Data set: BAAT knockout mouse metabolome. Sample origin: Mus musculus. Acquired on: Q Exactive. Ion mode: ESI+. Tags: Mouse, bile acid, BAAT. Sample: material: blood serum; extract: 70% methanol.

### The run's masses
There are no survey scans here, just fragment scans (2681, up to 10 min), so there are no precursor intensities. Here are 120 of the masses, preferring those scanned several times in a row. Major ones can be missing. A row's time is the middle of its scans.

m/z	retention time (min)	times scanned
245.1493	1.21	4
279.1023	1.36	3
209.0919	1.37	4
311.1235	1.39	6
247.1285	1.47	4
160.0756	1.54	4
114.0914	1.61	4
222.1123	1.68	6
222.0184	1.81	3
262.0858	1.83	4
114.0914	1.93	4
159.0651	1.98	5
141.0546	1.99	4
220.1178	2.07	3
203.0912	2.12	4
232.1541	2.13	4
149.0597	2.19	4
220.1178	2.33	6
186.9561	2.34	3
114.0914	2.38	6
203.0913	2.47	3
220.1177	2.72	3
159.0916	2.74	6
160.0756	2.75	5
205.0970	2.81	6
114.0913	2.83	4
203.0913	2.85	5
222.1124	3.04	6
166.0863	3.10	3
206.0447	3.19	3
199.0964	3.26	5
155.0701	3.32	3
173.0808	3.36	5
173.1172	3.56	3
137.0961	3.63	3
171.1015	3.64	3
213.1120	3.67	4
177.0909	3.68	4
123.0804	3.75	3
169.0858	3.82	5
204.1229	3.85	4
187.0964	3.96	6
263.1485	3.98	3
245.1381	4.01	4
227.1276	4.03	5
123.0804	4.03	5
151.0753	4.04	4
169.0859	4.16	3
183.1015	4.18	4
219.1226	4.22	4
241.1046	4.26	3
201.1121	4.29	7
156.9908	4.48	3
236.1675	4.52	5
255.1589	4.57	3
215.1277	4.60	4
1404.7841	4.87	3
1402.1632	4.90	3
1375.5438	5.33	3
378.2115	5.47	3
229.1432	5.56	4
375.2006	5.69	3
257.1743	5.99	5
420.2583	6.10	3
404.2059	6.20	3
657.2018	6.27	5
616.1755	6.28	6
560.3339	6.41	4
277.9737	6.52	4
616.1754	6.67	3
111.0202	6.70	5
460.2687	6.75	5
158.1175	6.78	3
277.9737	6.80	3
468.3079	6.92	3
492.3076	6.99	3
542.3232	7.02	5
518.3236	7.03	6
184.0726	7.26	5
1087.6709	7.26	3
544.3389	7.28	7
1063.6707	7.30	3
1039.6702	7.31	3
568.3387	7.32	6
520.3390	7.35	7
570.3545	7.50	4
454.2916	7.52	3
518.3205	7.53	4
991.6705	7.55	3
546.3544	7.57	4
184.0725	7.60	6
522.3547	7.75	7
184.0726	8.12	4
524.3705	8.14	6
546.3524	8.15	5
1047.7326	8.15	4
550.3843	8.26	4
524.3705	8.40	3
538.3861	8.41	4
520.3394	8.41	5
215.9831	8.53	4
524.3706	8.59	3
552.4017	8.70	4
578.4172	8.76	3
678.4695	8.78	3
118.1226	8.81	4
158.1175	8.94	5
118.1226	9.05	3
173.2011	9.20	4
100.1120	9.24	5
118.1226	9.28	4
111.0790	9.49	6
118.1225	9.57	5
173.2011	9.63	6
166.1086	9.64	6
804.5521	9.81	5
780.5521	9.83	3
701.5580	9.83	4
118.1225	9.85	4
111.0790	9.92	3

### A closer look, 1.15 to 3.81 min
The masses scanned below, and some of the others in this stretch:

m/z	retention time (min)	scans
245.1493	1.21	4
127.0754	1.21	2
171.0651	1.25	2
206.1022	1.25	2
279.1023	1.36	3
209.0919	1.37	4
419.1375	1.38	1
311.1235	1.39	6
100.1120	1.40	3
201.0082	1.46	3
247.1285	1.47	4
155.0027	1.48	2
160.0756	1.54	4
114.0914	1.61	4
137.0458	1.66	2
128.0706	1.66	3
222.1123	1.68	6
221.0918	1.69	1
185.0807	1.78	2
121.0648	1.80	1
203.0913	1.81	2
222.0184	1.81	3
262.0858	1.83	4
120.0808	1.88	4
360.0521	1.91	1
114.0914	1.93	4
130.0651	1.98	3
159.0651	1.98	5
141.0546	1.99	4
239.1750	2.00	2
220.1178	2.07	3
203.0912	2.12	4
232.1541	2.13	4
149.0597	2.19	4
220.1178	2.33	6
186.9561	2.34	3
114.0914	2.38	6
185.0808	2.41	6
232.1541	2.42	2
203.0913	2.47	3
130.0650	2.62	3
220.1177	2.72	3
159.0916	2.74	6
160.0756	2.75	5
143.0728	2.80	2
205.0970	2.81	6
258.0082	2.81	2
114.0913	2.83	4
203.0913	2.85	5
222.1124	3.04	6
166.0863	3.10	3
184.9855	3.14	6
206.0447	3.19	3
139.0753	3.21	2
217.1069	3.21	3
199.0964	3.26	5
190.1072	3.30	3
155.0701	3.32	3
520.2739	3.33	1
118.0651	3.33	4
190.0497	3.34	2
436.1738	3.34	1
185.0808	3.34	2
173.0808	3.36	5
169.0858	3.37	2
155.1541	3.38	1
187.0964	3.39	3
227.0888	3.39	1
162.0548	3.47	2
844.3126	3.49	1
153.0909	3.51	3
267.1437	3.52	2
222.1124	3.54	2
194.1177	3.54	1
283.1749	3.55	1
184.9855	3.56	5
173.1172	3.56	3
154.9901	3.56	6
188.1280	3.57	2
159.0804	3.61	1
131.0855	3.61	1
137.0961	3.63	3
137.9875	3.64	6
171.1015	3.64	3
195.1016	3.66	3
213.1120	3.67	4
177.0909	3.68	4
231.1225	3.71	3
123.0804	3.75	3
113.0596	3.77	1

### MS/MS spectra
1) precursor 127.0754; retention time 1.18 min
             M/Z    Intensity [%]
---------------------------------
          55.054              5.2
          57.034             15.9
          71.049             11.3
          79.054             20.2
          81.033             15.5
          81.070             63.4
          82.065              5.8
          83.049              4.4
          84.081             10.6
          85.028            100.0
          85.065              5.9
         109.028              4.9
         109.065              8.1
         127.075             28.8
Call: Mass differences fit C3H6 to 85.028, CH2O2 to 81.070, C2H6O to 81.033. Small ions: 85.028 C4H5O2+, 81.070 C6H9+, 81.033 C5H5O+, 79.054 C6H7+, 57.034 C3H5O+.

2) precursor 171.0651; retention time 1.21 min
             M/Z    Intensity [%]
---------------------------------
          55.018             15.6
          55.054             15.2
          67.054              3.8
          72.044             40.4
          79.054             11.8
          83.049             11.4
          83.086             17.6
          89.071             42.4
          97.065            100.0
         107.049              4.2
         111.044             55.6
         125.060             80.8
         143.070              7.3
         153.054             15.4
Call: Ion formula C8H11O4+; adduct and structure open.

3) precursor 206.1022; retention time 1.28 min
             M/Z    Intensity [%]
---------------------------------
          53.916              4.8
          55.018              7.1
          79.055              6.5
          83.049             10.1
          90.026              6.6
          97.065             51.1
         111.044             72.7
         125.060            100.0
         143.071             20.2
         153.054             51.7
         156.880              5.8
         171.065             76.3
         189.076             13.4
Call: Likely formula C8H12O5 ([M+NH4]+, ion C8H16NO5+).

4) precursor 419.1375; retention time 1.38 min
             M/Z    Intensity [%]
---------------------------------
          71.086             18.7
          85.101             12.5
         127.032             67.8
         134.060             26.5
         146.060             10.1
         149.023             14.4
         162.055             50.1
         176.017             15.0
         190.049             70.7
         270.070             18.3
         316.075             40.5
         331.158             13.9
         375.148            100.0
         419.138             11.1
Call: Mass differences fit CO2 to 375.148. Small ions: 85.101 C6H13+, 71.086 C5H11+. Ranked ion formulas (unconfirmed): C19H23N4O5S+ 0.58. If right, neutral C19H22N4O5S, [M+H]+.

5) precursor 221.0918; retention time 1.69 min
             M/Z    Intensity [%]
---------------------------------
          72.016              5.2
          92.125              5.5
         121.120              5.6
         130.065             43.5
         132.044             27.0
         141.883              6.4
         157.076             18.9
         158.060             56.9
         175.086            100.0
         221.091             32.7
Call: Likely formula C11H12N2O3 ([M+H]+, ion C11H13N2O3+). Likely class: Indoles and derivatives.
Chance of each structure for C11H12N2O3 [M+H]+: Oxindolylalanine, NC(CC1C(=O)Nc2ccccc21)C(=O)O (0.58); O=C(O)C1CC2c3ccccc3NOC2N1 (0.04); 2-(3-amino-2-oxo-3,4-dihydro-1H-quinolin-4-yl)acetic acid, NC1C(=O)Nc2ccccc2C1CC(=O)O (0.04); O=C(O)C1CC2(O)c3ccccc3NC2N1 (0.03); something else (0.31)

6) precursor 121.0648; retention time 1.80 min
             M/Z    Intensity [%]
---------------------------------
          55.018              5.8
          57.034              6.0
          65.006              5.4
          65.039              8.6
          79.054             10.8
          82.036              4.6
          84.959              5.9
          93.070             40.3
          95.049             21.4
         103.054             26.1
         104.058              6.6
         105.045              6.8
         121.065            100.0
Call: Ion formula C8H9O+; adduct and structure open.

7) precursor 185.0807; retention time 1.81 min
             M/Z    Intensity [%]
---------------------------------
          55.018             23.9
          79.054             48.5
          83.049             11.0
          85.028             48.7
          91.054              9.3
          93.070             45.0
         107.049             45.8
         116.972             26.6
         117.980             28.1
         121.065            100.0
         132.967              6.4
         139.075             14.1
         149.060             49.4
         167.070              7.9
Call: Ion formula C9H13O4+; adduct and structure open.

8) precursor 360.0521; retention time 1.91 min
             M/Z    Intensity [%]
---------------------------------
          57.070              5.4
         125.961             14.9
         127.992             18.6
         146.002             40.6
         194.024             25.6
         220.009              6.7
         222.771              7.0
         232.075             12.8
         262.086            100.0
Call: Small ions: 57.070 C4H9+. Ranked ion formulas (unconfirmed): C17H14NO6S+ 0.16.

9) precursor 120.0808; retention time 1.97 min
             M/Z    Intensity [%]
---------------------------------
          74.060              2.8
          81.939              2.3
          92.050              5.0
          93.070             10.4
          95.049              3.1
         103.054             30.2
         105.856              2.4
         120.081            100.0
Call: Ion formula C8H10N+; adduct and structure open.

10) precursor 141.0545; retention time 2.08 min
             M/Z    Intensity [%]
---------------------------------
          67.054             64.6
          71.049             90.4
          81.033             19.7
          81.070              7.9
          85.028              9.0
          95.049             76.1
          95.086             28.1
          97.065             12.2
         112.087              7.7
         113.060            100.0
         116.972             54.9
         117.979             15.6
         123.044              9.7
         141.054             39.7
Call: Ion formula C7H9O3+; adduct and structure open.

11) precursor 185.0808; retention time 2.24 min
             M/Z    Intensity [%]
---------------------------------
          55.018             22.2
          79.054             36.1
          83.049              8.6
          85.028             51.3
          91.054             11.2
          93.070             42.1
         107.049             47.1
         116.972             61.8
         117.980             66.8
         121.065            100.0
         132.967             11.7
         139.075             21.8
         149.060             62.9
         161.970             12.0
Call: Ion formula C9H13O4+; adduct and structure open.

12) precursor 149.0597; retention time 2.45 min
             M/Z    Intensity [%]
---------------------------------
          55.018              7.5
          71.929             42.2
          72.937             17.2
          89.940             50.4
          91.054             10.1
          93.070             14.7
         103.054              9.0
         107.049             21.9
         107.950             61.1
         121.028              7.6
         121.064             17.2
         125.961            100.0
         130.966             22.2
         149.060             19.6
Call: Mass differences fit CO to 121.064, C2H2O to 107.049. Ion formula probably C9H9O2+. Much of the strong signal is not assigned to this ion.

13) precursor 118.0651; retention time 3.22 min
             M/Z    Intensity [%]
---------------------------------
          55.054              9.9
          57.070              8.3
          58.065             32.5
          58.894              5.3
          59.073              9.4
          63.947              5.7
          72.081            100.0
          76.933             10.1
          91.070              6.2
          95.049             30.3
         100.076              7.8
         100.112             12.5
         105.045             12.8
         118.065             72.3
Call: Ion formula C8H8N+; adduct and structure open.

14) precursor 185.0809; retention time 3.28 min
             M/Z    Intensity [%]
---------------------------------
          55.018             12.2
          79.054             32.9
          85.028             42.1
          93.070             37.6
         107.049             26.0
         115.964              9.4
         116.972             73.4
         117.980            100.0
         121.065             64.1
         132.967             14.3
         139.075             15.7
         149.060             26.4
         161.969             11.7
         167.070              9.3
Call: Mass differences fit 2 H2O to 149.060, CH2O2 to 139.075, CH2O2 + H2O to 121.065. Ion formula C9H13O4+; adduct and structure open.

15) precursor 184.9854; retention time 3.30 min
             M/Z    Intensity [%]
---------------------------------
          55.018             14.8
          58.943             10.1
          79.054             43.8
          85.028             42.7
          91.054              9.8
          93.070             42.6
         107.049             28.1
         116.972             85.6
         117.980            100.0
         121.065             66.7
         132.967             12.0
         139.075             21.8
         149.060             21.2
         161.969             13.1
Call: Likely inorganic or metal-containing ion. This scan alone may not settle the call.

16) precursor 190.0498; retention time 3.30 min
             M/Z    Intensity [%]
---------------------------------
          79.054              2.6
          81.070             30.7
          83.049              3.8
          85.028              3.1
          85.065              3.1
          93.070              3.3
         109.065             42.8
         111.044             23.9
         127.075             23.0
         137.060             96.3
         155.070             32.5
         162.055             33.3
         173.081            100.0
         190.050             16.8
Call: Mass differences fit CO to 162.055. Tentatively Kynurenic acid, O=C(O)c1cc(=O)c2ccccc2[nH]1 (C10H7NO3, [M+H]+). Much of the strong signal is not assigned to this ion.

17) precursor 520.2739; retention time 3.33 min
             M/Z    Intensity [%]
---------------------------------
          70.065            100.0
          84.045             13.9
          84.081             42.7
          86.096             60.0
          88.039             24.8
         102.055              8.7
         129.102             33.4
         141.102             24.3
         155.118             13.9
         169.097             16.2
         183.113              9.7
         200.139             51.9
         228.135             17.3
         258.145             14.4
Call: Small ions: 129.102 C6H13N2O+, 88.039 C3H6NO2+, 86.096 C5H12N+, 84.081 C5H10N+, 70.065 C4H8N+.

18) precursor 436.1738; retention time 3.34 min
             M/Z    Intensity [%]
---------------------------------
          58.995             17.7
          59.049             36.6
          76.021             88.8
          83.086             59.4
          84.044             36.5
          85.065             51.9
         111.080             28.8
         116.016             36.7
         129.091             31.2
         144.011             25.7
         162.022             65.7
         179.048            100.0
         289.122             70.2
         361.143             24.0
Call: Mass differences fit C2H5NO2 to 361.143. Ion formula probably C17H30N3O8S+.

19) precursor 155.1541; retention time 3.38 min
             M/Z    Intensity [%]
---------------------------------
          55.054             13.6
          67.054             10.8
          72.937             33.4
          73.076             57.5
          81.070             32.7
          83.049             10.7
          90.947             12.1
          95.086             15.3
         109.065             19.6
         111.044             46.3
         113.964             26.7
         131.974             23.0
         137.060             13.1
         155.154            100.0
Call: Ion formula C9H19N2+; adduct and structure open. This scan alone may not settle the call.

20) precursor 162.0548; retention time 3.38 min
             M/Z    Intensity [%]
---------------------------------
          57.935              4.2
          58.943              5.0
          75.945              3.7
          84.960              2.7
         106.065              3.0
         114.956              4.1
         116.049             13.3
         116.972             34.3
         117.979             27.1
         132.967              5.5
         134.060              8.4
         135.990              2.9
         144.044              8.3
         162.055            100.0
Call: Mass differences fit H2O to 144.044, CO to 134.060, CH2O2 to 116.049. Likely formula C9H7NO2 ([M+H]+, ion C9H8NO2+).

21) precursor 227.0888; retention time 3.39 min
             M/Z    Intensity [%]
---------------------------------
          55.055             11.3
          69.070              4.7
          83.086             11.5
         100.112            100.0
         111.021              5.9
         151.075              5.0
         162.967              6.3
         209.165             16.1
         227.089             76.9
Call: Ion formula C9H16NaO5+; adduct and structure open. This ion alone may not settle the call.

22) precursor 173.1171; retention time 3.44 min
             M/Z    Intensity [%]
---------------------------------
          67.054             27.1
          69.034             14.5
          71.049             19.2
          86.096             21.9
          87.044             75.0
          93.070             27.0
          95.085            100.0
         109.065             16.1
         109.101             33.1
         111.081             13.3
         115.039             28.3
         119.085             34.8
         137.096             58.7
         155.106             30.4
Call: Mass differences fit H2O to 155.106, 2 H2O to 137.096, 3 H2O to 119.085, CH2O2 + H2O to 109.101. Small ions: 155.106 C9H15O2+, 115.039 C5H7O3+, 109.101 C8H13+, 95.085 C7H11+, 87.044 C4H7O2+.

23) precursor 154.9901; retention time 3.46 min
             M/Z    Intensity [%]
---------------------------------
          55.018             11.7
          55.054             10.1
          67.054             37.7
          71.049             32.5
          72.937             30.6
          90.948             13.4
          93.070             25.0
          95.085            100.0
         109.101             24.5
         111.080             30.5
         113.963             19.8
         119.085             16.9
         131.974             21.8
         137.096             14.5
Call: Likely iron adduct ion: FeC4H7N2O+. This scan alone may not settle the call.

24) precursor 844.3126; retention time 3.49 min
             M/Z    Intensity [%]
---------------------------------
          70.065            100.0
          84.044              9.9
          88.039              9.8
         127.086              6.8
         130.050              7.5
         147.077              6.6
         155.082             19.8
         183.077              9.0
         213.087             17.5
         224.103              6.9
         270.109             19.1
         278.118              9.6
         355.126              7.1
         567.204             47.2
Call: Ion formula probably C33H50N9O15S+.

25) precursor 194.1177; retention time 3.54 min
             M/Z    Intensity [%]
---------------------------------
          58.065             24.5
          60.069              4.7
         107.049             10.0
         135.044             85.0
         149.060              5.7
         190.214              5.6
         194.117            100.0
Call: Mass differences fit C3H9N to 135.044. Tentatively (4-carboxyphenyl)methyl-trimethylazanium, C[N+](C)(C)Cc1ccc(C(=O)O)cc1 (C11H16NO2, [M]+).
Chance of each structure for C11H16NO2 [M]+: (4-carboxyphenyl)methyl-trimethylazanium, C[N+](C)(C)Cc1ccc(C(=O)O)cc1 (0.57); (3-carboxyphenyl)methyl-trimethylazanium, C[N+](C)(C)Cc1cccc(C(=O)O)c1 (0.06); something else (0.37)

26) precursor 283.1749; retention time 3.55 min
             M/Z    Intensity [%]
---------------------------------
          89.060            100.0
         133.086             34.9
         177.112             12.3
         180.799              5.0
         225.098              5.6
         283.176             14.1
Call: [M+H]+ of C12H26O7; probably Hexaethylene glycol, OCCOCCOCCOCCOCCOCCO or a near isomer.
Chance of each structure for C12H26O7 [M+H]+: Hexaethylene glycol, OCCOCCOCCOCCOCCOCCO (0.44); something else (0.56)

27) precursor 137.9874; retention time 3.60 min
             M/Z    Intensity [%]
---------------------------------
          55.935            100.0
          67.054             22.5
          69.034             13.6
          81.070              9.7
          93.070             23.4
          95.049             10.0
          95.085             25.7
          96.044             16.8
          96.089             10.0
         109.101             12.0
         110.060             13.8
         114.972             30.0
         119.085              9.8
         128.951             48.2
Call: Likely inorganic or metal-containing ion.

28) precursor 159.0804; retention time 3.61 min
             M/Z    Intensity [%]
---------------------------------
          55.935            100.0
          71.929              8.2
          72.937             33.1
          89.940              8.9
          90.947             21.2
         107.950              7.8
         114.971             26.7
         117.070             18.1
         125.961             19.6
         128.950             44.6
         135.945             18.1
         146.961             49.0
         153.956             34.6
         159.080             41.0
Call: Mass differences fit C2H2O to 117.070. Ion formula probably C11H11O+. May be an in-source fragment. Much of the strong signal is not assigned to this ion.

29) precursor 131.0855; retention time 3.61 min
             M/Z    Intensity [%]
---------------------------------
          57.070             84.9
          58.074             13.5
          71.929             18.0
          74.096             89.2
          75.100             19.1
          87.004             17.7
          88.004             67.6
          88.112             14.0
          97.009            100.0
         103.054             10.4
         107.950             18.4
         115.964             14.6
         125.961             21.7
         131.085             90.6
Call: Mass differences fit C2H4 to 103.054. Ion formula probably C10H11+. May be an in-source fragment.

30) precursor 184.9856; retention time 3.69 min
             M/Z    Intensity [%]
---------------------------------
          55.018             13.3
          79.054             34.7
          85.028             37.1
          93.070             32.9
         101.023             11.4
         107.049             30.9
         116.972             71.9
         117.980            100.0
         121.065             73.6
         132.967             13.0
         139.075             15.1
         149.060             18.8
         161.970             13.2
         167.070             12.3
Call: Likely inorganic or metal-containing ion. This scan alone may not settle the call.

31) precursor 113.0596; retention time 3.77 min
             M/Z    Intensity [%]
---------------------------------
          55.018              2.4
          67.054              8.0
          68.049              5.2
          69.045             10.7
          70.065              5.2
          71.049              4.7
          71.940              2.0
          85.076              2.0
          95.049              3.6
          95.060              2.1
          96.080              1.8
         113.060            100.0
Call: Mass differences fit H2O to 95.049, C2H2O to 71.049, CH2O2 to 67.054. Small ions: 95.049 C6H7O+, 71.049 C4H7O+, 69.045 C3H5N2+, 68.049 C4H6N+, 67.054 C5H7+.

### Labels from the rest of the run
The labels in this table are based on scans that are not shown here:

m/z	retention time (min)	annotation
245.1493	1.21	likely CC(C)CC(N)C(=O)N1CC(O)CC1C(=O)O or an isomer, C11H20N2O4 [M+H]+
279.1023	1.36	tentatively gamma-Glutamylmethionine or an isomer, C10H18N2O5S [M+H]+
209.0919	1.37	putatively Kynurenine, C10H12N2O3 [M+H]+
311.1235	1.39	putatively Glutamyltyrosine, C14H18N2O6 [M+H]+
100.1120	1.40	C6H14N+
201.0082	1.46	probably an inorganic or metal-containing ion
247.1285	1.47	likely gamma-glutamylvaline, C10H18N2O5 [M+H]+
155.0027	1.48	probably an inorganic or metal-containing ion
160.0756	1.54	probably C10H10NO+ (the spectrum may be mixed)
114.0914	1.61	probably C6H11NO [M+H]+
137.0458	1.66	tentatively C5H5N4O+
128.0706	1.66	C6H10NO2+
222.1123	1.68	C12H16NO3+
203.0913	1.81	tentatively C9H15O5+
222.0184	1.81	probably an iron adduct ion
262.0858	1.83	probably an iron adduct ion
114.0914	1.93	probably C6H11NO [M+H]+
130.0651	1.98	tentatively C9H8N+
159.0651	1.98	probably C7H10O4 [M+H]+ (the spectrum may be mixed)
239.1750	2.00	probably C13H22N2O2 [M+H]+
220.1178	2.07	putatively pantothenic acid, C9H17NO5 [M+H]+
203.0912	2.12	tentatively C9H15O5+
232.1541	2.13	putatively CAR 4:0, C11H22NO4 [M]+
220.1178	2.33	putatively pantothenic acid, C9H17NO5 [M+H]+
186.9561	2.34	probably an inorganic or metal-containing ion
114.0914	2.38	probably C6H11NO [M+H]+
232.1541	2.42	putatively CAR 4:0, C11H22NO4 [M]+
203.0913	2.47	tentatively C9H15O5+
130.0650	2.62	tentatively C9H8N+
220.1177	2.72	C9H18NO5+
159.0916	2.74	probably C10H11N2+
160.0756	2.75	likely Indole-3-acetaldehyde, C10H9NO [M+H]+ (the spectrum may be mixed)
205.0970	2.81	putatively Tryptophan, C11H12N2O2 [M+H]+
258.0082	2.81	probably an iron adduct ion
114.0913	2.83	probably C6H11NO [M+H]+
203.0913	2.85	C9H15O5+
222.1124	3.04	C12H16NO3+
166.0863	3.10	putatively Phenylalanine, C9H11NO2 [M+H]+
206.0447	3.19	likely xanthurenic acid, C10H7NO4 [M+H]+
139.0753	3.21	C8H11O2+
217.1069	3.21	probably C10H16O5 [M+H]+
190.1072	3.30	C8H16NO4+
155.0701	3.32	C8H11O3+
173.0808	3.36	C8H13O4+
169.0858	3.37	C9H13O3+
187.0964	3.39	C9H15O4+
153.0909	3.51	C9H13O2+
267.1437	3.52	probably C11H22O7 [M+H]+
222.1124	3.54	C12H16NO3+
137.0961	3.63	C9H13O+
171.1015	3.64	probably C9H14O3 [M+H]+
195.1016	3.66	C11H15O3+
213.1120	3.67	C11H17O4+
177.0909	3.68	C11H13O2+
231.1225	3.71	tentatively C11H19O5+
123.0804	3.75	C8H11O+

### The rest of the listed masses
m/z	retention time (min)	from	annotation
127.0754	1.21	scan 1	unknown
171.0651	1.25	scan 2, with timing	probably [M+H-H2O]+ of the molecule that gives 206.1022 (C8H12O5)
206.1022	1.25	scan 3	probably C8H12O5 [M+NH4]+
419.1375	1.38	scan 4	unknown
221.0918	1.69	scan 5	probably C11H12N2O3 [M+H]+
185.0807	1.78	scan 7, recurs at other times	C9H13O4+ (perhaps background, or a peak's tail)
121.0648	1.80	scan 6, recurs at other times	C8H9O+ (perhaps background, or a peak's tail)
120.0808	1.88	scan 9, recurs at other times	C8H10N+ (perhaps background, or a peak's tail)
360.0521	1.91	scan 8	unknown
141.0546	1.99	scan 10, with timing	probably [M+H-H2O]+ of the molecule that gives 159.0651 (C7H10O4)
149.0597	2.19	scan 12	tentatively C9H9O2+ (the spectrum may be mixed)
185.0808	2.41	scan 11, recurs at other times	C9H13O4+ (perhaps background, or a peak's tail)
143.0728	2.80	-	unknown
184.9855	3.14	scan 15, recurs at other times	probably an inorganic or metal-containing ion (perhaps background, or a peak's tail)
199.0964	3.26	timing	probably [M+H-H2O]+ of the molecule that gives 217.1069 (C10H16O5)
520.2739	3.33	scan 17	unknown
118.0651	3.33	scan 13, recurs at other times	probably C8H8N+ (perhaps background, or a peak's tail)
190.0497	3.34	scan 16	tentatively Kynurenic acid, C10H7NO3 [M+H]+ (the spectrum may be mixed)
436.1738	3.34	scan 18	tentatively C17H30N3O8S+
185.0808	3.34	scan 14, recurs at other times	C9H13O4+ (perhaps background, or a peak's tail)
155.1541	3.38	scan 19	probably C9H19N2+
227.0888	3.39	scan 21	probably C9H16NaO5+
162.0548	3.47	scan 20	probably C9H7NO2 [M+H]+
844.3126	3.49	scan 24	tentatively C33H50N9O15S+
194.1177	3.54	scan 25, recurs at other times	tentatively (4-carboxyphenyl)methyl-trimethylazanium, C11H16NO2 [M]+, usually a lab contaminant (perhaps background, or a peak's tail)
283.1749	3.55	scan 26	likely Hexaethylene glycol or an isomer, C12H26O7 [M+H]+, usually a lab contaminant
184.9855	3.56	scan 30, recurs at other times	probably an inorganic or metal-containing ion (perhaps background, or a peak's tail)
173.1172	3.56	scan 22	unknown
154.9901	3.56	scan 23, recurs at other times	probably an iron adduct ion (perhaps background, or a peak's tail)
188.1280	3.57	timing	probably [M+NH4]+ of the molecule that gives 171.1015 (C9H14O3)
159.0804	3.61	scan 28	tentatively C11H11O+ (the spectrum may be mixed)
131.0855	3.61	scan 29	tentatively C10H11+
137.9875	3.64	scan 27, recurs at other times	probably an inorganic or metal-containing ion (perhaps background, or a peak's tail)
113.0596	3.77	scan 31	unknown

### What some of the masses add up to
- At 1.25 min, 2 masses probably come from one molecule, C8H12O5: 206.1022 [M+NH4]+ and 171.0651 [M+H-H2O]+.
- At 1.98 min, 2 masses probably come from one molecule, C7H10O4: 159.0651 [M+H]+ and 141.0546 [M+H-H2O]+.
- At 3.21 min, 2 masses probably come from one molecule, C10H16O5: 217.1069 [M+H]+ and 199.0964 [M+H-H2O]+.
- At 3.64 min, 2 masses probably come from one molecule, C9H14O3: 171.1015 [M+H]+ and 188.1280 [M+NH4]+.